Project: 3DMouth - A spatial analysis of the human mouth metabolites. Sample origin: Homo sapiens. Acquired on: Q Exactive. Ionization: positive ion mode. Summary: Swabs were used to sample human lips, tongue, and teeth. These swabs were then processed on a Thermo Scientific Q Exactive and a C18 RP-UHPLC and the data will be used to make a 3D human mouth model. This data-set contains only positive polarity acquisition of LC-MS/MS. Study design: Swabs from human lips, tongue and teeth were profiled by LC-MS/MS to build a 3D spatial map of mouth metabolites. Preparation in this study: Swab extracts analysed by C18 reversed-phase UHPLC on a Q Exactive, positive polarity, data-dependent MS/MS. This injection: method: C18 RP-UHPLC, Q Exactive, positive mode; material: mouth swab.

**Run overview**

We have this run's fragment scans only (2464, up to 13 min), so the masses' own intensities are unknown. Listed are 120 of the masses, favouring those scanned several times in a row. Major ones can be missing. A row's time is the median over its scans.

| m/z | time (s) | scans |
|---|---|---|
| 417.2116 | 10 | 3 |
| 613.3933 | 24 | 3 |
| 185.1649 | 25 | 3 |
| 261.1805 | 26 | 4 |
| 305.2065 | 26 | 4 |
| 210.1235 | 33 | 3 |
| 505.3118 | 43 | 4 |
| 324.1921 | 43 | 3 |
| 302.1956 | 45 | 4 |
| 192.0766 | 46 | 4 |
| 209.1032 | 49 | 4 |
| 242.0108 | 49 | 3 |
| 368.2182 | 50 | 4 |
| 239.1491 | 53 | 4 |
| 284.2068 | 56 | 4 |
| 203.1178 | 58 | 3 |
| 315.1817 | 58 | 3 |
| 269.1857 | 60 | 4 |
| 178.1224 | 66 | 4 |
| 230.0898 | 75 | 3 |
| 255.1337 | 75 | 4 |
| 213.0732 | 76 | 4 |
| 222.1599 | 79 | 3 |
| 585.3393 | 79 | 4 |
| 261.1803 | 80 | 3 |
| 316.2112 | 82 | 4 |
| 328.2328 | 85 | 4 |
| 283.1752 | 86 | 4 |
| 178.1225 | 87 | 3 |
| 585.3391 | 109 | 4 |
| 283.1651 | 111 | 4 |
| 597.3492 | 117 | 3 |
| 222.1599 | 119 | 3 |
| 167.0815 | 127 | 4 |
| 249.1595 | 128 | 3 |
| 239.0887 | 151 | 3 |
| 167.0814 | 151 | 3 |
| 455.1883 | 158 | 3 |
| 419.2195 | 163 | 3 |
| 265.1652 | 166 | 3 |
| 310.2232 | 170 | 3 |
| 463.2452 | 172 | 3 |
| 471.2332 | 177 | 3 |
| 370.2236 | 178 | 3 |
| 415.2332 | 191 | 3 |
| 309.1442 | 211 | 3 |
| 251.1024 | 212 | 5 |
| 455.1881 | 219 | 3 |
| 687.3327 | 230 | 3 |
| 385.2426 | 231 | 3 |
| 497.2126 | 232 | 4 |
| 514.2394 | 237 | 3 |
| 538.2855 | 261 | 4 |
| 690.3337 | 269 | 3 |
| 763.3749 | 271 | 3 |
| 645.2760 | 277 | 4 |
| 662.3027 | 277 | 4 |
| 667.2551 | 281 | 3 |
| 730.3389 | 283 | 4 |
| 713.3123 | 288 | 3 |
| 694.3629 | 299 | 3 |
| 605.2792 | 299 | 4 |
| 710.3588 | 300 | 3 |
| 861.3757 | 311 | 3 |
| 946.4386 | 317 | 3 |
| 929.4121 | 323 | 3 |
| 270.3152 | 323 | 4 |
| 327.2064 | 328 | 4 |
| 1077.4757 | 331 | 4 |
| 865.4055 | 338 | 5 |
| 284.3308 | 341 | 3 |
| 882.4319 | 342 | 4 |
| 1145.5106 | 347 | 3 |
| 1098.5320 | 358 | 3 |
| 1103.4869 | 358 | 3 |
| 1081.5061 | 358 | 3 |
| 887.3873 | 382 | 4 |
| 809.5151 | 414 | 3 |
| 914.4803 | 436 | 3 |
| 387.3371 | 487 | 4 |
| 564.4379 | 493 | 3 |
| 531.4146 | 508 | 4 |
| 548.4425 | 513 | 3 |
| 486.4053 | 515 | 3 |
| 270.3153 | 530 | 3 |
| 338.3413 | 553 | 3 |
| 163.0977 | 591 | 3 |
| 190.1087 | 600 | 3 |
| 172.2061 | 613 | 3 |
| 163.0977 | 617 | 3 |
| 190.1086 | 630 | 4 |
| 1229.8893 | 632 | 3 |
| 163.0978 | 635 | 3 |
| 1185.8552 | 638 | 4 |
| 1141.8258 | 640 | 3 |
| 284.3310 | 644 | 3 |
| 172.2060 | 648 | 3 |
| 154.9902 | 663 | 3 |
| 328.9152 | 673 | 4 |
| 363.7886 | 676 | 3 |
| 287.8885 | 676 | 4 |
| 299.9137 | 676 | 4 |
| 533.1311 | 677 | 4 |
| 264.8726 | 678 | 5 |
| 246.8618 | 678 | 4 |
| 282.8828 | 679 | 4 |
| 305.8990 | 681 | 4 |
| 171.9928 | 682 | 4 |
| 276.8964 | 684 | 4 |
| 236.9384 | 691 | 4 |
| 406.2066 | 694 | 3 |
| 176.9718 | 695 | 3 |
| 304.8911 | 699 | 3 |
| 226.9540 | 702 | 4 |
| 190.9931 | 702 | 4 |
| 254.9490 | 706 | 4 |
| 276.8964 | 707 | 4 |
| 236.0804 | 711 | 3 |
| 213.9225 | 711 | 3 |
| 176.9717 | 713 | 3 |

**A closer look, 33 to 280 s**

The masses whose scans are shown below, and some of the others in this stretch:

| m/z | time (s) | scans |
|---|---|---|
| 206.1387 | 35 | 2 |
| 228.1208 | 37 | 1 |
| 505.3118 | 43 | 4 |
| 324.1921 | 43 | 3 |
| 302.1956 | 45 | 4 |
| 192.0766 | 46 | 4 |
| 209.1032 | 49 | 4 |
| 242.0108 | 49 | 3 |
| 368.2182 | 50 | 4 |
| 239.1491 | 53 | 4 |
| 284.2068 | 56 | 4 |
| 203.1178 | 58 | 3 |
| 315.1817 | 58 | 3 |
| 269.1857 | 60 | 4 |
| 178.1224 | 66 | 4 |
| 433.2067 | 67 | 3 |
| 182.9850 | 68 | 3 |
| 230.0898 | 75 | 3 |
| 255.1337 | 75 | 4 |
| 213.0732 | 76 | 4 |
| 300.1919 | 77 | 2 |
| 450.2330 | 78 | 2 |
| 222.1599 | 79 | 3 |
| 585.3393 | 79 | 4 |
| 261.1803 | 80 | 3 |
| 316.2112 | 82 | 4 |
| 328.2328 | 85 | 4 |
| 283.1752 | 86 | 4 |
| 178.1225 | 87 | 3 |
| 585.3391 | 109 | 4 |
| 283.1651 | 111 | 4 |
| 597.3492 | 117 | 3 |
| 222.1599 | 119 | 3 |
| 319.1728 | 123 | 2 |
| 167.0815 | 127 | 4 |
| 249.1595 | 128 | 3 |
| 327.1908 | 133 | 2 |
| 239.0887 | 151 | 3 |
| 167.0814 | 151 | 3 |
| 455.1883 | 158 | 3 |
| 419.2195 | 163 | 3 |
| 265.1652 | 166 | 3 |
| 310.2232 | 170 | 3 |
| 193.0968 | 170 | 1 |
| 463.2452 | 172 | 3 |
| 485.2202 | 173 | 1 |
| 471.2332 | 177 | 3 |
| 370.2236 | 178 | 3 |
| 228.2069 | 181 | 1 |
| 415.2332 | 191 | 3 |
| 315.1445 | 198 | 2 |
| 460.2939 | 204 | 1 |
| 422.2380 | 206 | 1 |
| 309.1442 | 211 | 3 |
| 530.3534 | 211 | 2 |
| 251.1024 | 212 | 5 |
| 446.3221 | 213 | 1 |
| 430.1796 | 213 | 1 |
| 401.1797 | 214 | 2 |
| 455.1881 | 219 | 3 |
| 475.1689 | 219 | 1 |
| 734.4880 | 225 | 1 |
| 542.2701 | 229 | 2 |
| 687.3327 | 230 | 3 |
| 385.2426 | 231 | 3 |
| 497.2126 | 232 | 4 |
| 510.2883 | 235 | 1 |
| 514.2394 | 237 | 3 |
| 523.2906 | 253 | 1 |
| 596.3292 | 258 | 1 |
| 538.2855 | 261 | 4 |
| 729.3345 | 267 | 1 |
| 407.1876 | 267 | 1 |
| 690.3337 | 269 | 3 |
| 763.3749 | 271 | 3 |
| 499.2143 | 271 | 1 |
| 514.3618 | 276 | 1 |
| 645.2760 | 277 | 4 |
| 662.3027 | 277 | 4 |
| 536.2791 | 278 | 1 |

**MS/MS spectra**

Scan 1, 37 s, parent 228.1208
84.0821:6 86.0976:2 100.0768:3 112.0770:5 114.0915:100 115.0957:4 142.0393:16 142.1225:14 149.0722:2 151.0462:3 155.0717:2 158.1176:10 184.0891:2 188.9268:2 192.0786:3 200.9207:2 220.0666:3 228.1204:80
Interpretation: [M+Na]+ of C9H19NO4; a weak lead is Dexpanthenol, CC(C)(CO)C(O)C(=O)NCCCO or something close to it. Another ion of the same compound would help confirm this. (p = 0.61).
Peak assignments: m/z 228.1204 C9H19NNaO4+ (precursor); m/z 158.1176 C8H16NO2+ (CH3NaO2 lost); m/z 142.1225 C8H16NO+ (CH3NaO3 lost); m/z 114.0915 C6H12NO+; m/z 112.0770 C6H10NO+; m/z 84.0821 C5H10N+

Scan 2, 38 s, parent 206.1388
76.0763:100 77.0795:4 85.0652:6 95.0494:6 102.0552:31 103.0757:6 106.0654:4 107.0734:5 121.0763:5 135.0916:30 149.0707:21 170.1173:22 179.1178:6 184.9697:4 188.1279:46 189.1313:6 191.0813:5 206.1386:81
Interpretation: Appears at about the same time as scan 1, and together they fit one molecule, C9H19NO4, as [M+Na]+ there and [M+H]+ here. Formula C9H19NO4, ion [M+H]+. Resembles Dexpanthenol (CC(C)(CO)C(O)C(=O)NCCCO) but not peak for peak; possibly an isomer.
Peak assignments: m/z 206.1386 C9H20NO4+ (precursor); m/z 188.1279 C9H18NO3+ (H2O lost); m/z 170.1173 C9H16NO2+ (2 H2O lost); m/z 103.0757 C5H11O2+; m/z 102.0552 C4H8NO2+; m/z 95.0494 C6H7O+; m/z 85.0652 C5H9O+; m/z 76.0763 C3H10NO+

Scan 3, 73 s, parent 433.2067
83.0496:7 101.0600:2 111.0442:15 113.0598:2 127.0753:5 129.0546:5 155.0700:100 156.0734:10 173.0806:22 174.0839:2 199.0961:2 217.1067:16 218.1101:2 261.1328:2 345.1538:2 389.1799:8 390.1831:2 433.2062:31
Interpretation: [M+H]+ of C20H32O10; best candidate, uncertain: 1,4,7,14,17,20-hexaoxacyclohexacosane-8,13,21,26-tetrone, O=C1CCCCC(=O)OCCOCCOC(=O)CCCCC(=O)OCCOCCO1. (p = 0.67).
Chance of each structure for C20H32O10 [M+H]+: 1,4,7,14,17,20-hexaoxacyclohexacosane-8,13,21,26-tetrone, O=C1CCCCC(=O)OCCOCCOC(=O)CCCCC(=O)OCCOCCO1, p=0.67; not listed, p=0.33
Peak assignments: m/z 433.2062 C20H33O10+ (precursor); m/z 389.1799 C18H29O9+ (C2H4O lost); m/z 217.1067 C10H17O5+; m/z 129.0546 C6H9O3+; m/z 127.0753 C7H11O2+; m/z 111.0442 C6H7O2+; m/z 83.0496 C5H7O+

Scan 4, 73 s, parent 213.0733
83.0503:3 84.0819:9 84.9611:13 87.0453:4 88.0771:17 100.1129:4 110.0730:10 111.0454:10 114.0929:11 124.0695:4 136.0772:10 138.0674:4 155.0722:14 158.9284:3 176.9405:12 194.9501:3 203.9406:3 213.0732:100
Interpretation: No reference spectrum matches. No confident formula. Small ions: 87.0453 C4H7O2+, 83.0503 C5H7O+.

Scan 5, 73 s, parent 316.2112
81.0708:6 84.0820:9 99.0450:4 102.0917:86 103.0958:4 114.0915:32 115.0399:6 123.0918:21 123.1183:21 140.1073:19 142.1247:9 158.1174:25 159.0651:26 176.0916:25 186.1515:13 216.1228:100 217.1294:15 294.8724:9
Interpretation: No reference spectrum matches. Candidate ion formulas, none certain: C16H30NO5+, score 0.19. Small ions: 123.1183 C9H15+, 123.0918 C7H11N2+, 115.0399 C5H7O3+, 84.0820 C5H10N+, 81.0708 C6H9+.

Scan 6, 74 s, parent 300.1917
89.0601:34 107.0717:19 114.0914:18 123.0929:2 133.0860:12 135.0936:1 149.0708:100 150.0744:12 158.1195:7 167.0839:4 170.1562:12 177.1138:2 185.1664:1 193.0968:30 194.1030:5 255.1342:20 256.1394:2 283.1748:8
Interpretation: C14H26N3O4+; most likely C14H22N2O4 as [M+NH4]+. No structure assigned. (p = 0.72).
Peak assignments: m/z 255.1342 C12H19N2O4+ (C2H7N lost); m/z 149.0708 C8H9N2O+; m/z 114.0914 C6H12NO+; m/z 107.0717 C4H11O3+

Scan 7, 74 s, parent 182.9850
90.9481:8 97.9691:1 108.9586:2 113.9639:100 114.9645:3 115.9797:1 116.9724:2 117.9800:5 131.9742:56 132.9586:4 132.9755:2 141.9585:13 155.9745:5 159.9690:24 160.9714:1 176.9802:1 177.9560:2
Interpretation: Reads as inorganic or metal-containing ion. (p = 0.80)

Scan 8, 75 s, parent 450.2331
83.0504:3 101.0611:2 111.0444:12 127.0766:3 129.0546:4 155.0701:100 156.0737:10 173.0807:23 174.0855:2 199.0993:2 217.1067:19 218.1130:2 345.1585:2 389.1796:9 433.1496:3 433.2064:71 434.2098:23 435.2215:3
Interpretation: Likely 1,4,7,14,17,20-hexaoxacyclohexacosane-8,13,21,26-tetrone, O=C1CCCCC(=O)OCCOCCOC(=O)CCCCC(=O)OCCOCCO1 (C20H32O10, [M+NH4]+). (p = 0.74).
Chance of each structure for C20H32O10 [M+NH4]+: 1,4,7,14,17,20-hexaoxacyclohexacosane-8,13,21,26-tetrone, O=C1CCCCC(=O)OCCOCCOC(=O)CCCCC(=O)OCCOCCO1, p=0.74; not listed, p=0.26
Peak assignments: m/z 433.2064 C20H33O10+ (NH3 lost); m/z 389.1796 C18H29O9+ (C2H7NO lost); m/z 217.1067 C10H17O5+; m/z 129.0546 C6H9O3+; m/z 111.0444 C6H7O2+

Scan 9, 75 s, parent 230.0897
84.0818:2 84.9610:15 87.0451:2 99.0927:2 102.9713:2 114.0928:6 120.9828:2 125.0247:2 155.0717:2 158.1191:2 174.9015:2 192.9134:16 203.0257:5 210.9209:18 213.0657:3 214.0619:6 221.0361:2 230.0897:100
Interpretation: Tentative composition C10H13N3NaO2+. Another ion of the same compound would help confirm this.

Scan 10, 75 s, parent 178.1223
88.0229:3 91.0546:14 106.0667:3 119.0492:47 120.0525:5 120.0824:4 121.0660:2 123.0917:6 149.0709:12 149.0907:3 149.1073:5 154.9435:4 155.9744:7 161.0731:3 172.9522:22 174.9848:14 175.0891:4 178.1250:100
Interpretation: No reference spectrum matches. No confident formula. Neutral losses: C3H9N to 119.0492. Small ions: 123.0917 C7H11N2+, 120.0824 C8H10N+, 106.0667 C7H8N+, 91.0546 C7H7+. Often a marker: 91.0546 (benzyl or tropylium); isomers are possible.

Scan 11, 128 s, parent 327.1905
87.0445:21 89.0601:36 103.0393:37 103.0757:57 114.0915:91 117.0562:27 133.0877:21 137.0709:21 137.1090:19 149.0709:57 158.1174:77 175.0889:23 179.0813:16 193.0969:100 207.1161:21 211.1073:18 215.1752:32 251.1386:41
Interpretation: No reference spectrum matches. Candidate ion formulas, none certain: C16H27N2O5+, score 0.10. Small ions: 137.1090 C8H13N2+, 103.0393 C4H7O3+, 89.0601 C4H9O2+, 87.0445 C4H7O2+. Often a marker: 89.0601 (polyethylene glycol unit); isomers are possible.

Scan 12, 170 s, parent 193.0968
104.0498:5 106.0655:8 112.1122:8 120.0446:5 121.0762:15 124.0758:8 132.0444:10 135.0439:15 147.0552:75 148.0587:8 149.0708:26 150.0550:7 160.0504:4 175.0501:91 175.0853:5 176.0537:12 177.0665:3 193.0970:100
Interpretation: Tentative composition C10H13N2O2+. (p = 0.88).
Peak assignments: m/z 193.0970 C10H13N2O2+ (precursor); m/z 150.0550 C8H8NO2+ (C2H5N lost); m/z 149.0708 C8H9N2O+ (C2H4O lost); m/z 147.0552 C8H7N2O+ (C2H6O lost); m/z 135.0439 C8H7O2+ (C2H6N2 lost); m/z 132.0444 C8H6NO+ (C2H7NO lost); m/z 124.0758 C7H10NO+ (C3H3NO lost); m/z 121.0762 C7H9N2+ (C3H4O2 lost); m/z 120.0446 C7H6NO+ (C3H7NO lost); m/z 106.0655 C7H8N+ (C3H5NO2 lost); m/z 104.0498 C7H6N+ (C3H7NO2 lost)

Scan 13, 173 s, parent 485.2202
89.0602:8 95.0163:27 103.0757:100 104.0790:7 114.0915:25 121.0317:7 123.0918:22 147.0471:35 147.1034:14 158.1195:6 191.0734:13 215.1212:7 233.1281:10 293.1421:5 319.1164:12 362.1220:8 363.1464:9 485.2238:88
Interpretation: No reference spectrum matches. No confident formula. Small ions: 123.0918 C7H11N2+, 89.0602 C4H9O2+.

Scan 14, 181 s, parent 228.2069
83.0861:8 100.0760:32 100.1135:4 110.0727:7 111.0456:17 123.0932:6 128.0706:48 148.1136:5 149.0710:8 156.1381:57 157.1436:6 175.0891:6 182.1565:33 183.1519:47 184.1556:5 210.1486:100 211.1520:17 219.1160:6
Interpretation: Tentative composition C12H26N3O+. This scan alone may not settle the call. Much of the strong signal is not assigned to this ion.

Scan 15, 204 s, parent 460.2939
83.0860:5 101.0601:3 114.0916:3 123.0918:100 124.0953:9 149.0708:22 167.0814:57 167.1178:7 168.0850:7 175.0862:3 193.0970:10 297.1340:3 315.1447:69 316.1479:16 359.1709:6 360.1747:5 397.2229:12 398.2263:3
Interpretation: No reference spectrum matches. No confident formula. Small ions: 123.0918 C7H11N2+, 83.0860 C6H11+.

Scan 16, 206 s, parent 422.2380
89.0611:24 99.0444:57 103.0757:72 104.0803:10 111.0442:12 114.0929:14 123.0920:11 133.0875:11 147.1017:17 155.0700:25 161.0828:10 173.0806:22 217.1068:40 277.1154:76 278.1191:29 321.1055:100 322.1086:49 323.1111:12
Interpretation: Tentative composition C19H36NO9+. (p = 0.75).
Peak assignments: m/z 217.1068 C10H17O5+; m/z 147.1017 C7H15O3+; m/z 133.0875 C6H13O3+; m/z 111.0442 C6H7O2+; m/z 103.0757 C5H11O2+; m/z 99.0444 C5H7O2+; m/z 89.0611 C4H9O2+

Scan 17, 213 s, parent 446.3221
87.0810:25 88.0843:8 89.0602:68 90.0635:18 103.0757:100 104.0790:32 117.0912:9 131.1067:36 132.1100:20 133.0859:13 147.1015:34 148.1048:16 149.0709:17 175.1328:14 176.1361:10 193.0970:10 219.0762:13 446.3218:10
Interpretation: Tentative composition C20H46NO9+. The selected precursor is its M+2 isotope peak. (p = 0.59)

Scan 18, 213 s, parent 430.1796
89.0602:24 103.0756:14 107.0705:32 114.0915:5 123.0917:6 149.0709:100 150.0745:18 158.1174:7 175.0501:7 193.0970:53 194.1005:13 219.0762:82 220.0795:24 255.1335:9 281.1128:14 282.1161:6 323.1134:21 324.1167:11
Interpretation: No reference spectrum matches. Candidate ion formulas, none certain: C22H28N3O4S+, score 0.16. Small ions: 123.0917 C7H11N2+, 107.0705 C4H11O3+, 89.0602 C4H9O2+. Often a marker: 89.0602 (polyethylene glycol unit); isomers are possible.

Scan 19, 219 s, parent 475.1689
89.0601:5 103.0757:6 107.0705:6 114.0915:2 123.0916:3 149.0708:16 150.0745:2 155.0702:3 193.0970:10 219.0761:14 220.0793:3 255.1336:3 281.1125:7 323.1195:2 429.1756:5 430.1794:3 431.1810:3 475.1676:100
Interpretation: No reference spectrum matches. No confident formula. Neutral losses: CO2 to 431.1810. Small ions: 107.0705 C4H11O3+, 89.0601 C4H9O2+. Often a marker: 89.0601 (polyethylene glycol unit); isomers are possible.

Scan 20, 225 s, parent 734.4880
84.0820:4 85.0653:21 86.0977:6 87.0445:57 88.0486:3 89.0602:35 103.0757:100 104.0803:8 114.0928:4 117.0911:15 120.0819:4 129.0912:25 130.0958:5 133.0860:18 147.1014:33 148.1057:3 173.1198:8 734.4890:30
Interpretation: Tentative composition C34H72NO15+. This spectrum alone may not be enough to confirm it. (p = 0.57).
Chance of each structure for C34H68O15 [M+NH4]+: CCCCCCCCOCCOCCOCCOCCOCCOCCOCCOCCOCCOCCOCCOCCOCC(=O)O, p=0.33; not listed, p=0.67
Peak assignments: m/z 734.4890 C34H72NO15+ (precursor); m/z 147.1014 C7H15O3+; m/z 133.0860 C6H13O3+; m/z 129.0912 C7H13O2+; m/z 117.0911 C6H13O2+; m/z 103.0757 C5H11O2+; m/z 89.0602 C4H9O2+; m/z 87.0445 C4H7O2+; m/z 85.0653 C5H9O+

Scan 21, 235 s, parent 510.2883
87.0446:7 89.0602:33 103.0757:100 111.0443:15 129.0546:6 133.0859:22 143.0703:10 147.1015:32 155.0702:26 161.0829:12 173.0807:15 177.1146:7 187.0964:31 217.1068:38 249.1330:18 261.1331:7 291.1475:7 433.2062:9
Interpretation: C23H44NO11+; most likely C23H40O11 as [M+NH4]+. No structure assigned. This scan alone may not settle the call. (p = 0.73).
Peak assignments: m/z 433.2062 C20H33O10+; m/z 261.1331 C12H21O6+; m/z 249.1330 C11H21O6+; m/z 217.1068 C10H17O5+; m/z 187.0964 C9H15O4+; m/z 147.1015 C7H15O3+; m/z 143.0703 C7H11O3+; m/z 133.0859 C6H13O3+; m/z 129.0546 C6H9O3+; m/z 111.0443 C6H7O2+; m/z 103.0757 C5H11O2+; m/z 89.0602 C4H9O2+; m/z 87.0446 C4H7O2+

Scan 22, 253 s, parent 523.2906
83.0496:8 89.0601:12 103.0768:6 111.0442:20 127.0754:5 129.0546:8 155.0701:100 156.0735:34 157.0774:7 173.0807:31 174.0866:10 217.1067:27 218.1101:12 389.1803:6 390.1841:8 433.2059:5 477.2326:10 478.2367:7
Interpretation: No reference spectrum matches. No confident formula. Small ions: 103.0768 C5H11O2+, 89.0601 C4H9O2+.

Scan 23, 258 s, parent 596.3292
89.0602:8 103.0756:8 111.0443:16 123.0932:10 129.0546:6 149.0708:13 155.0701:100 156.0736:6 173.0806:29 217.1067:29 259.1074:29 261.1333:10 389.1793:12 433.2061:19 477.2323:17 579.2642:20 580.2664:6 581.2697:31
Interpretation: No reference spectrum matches. No confident formula. Small ions: 123.0932 C7H11N2+, 89.0602 C4H9O2+.

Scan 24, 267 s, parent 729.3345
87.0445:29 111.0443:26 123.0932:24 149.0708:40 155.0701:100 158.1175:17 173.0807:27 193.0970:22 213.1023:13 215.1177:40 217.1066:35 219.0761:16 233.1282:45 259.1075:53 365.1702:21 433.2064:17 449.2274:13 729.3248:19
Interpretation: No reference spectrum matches. No confident formula. Small ions: 123.0932 C7H11N2+, 87.0445 C4H7O2+.

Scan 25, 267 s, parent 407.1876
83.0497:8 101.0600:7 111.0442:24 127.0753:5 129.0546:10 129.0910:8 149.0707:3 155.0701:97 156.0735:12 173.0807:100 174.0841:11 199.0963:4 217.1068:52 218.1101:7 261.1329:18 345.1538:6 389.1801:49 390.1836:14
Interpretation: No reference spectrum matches. Candidate ion formulas, none certain: C22H28FO6+, score 0.36.

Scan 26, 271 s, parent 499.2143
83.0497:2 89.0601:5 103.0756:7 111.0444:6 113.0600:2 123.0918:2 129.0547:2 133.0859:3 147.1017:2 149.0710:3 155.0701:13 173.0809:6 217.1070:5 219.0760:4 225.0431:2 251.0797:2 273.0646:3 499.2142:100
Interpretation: C22H36NaO11+; most likely C22H36O11 as [M+Na]+. No structure assigned. Another ion of the same compound would help confirm this. (p = 0.86).
Peak assignments: m/z 499.2142 C22H36NaO11+ (precursor); m/z 147.1017 C7H15O3+; m/z 133.0859 C6H13O3+; m/z 129.0547 C6H9O3+; m/z 113.0600 C6H9O2+; m/z 111.0444 C6H7O2+; m/z 103.0756 C5H11O2+; m/z 89.0601 C4H9O2+; m/z 83.0497 C5H7O+

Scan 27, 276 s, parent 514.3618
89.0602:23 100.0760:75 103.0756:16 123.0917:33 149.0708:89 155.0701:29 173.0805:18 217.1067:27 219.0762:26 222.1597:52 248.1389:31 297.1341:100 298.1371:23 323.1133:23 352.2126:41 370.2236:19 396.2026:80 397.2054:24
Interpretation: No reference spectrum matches. No confident formula. Small ions: 123.0917 C7H11N2+, 89.0602 C4H9O2+. Often a marker: 89.0602 (polyethylene glycol unit); isomers are possible.

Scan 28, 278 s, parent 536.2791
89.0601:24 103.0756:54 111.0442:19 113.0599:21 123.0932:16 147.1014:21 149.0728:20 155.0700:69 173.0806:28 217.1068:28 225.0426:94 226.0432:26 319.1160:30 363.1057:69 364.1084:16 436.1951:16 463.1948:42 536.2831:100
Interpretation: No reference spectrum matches. No confident formula. Small ions: 123.0932 C7H11N2+, 89.0601 C4H9O2+. Often a marker: 89.0601 (polyethylene glycol unit); isomers are possible.

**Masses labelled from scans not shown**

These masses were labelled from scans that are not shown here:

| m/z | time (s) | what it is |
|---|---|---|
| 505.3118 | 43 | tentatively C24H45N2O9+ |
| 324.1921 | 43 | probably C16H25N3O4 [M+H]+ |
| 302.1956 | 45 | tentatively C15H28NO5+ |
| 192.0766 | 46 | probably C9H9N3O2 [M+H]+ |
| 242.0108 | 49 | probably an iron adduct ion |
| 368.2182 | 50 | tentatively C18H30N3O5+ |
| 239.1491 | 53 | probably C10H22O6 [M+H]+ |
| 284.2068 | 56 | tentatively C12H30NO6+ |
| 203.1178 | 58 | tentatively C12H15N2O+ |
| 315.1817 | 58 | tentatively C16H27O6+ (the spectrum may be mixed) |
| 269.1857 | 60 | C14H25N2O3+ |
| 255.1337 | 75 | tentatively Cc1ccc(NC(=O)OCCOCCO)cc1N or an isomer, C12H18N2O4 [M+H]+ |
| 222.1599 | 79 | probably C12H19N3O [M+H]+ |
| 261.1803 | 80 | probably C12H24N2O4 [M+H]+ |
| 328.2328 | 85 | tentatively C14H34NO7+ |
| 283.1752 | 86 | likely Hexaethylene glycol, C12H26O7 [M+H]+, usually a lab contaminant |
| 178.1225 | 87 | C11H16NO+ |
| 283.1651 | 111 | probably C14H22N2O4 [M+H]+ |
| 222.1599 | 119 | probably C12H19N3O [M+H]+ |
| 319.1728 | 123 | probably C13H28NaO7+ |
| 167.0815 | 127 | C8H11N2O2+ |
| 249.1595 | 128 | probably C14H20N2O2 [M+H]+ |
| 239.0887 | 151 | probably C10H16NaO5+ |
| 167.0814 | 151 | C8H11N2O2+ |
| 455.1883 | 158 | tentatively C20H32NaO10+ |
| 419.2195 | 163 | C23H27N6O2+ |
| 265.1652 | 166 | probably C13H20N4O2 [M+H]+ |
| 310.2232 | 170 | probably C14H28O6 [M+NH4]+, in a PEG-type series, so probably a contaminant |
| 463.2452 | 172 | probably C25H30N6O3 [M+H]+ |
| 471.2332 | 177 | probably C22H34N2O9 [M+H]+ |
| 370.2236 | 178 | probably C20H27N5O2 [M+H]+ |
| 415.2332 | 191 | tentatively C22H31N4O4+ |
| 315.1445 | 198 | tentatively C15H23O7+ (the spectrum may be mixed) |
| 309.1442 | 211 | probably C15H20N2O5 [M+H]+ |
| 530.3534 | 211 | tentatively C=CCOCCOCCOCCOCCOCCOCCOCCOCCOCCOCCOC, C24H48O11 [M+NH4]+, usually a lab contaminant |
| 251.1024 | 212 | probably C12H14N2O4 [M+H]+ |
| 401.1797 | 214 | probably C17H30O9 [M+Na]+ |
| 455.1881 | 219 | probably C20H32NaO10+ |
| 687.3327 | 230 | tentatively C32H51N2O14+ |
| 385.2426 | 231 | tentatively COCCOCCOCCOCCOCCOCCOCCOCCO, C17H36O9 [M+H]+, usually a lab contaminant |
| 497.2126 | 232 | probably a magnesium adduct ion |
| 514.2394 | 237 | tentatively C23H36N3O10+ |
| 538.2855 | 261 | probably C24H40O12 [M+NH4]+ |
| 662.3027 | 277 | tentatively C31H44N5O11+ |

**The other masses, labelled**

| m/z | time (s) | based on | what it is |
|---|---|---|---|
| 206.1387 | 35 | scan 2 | tentatively Dexpanthenol or an isomer, C9H19NO4 [M+H]+ |
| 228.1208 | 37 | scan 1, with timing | probably [M+Na]+ of the molecule that gives 206.1387 (tentatively Dexpanthenol or an isomer) |
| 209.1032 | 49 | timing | probably [M+NH4]+ of the molecule that gives 192.0766 (C9H9N3O2) |
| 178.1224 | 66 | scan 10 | unlabelled |
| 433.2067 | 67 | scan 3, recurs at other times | tentatively 1,4,7,14,17,20-hexaoxacyclohexacosane-8,13,21,26-tetrone, C20H32O10 [M+H]+, usually a lab contaminant (perhaps background, or a peak's tail) |
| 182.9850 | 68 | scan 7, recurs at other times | probably an inorganic or metal-containing ion (perhaps background, or a peak's tail) |
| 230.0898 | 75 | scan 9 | tentatively C10H13N3NaO2+ |
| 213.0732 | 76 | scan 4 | unlabelled |
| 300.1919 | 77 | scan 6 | probably C14H22N2O4 [M+NH4]+ |
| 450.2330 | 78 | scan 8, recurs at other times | likely 1,4,7,14,17,20-hexaoxacyclohexacosane-8,13,21,26-tetrone, C20H32O10 [M+NH4]+, usually a lab contaminant (perhaps background, or a peak's tail) |
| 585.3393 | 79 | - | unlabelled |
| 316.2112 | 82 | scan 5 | unlabelled |
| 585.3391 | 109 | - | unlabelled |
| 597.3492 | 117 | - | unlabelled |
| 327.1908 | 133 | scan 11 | unlabelled |
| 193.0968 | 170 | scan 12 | tentatively C10H13N2O2+ |
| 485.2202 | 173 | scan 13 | unlabelled |
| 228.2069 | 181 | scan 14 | tentatively C12H26N3O+ (the spectrum may be mixed) |
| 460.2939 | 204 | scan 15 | unlabelled |
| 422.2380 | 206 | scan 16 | tentatively C19H36NO9+ |
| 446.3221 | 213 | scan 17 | perhaps an isotope peak of C20H46NO9+ |
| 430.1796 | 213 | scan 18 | unlabelled |
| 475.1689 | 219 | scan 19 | unlabelled |
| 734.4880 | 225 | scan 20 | tentatively C34H72NO15+, in a PEG-type series, so probably a contaminant |
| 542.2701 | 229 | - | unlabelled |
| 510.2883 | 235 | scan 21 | probably C23H40O11 [M+NH4]+ |
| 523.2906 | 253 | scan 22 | unlabelled |
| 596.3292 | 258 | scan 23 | unlabelled |
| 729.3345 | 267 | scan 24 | unlabelled |
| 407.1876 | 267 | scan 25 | unlabelled |
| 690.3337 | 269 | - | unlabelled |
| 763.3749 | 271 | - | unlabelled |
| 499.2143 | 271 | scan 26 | probably C22H36O11 [M+Na]+ |
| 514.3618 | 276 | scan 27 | unlabelled |
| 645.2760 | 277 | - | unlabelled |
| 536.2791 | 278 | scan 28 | unlabelled |

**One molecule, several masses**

- At 35 s, 2 masses probably come from one molecule, tentatively Dexpanthenol or an isomer (C9H19NO4): 206.1387 [M+H]+ and 228.1208 [M+Na]+.
- At 46 s, 2 masses probably come from one molecule, C9H9N3O2: 192.0766 [M+H]+ and 209.1032 [M+NH4]+.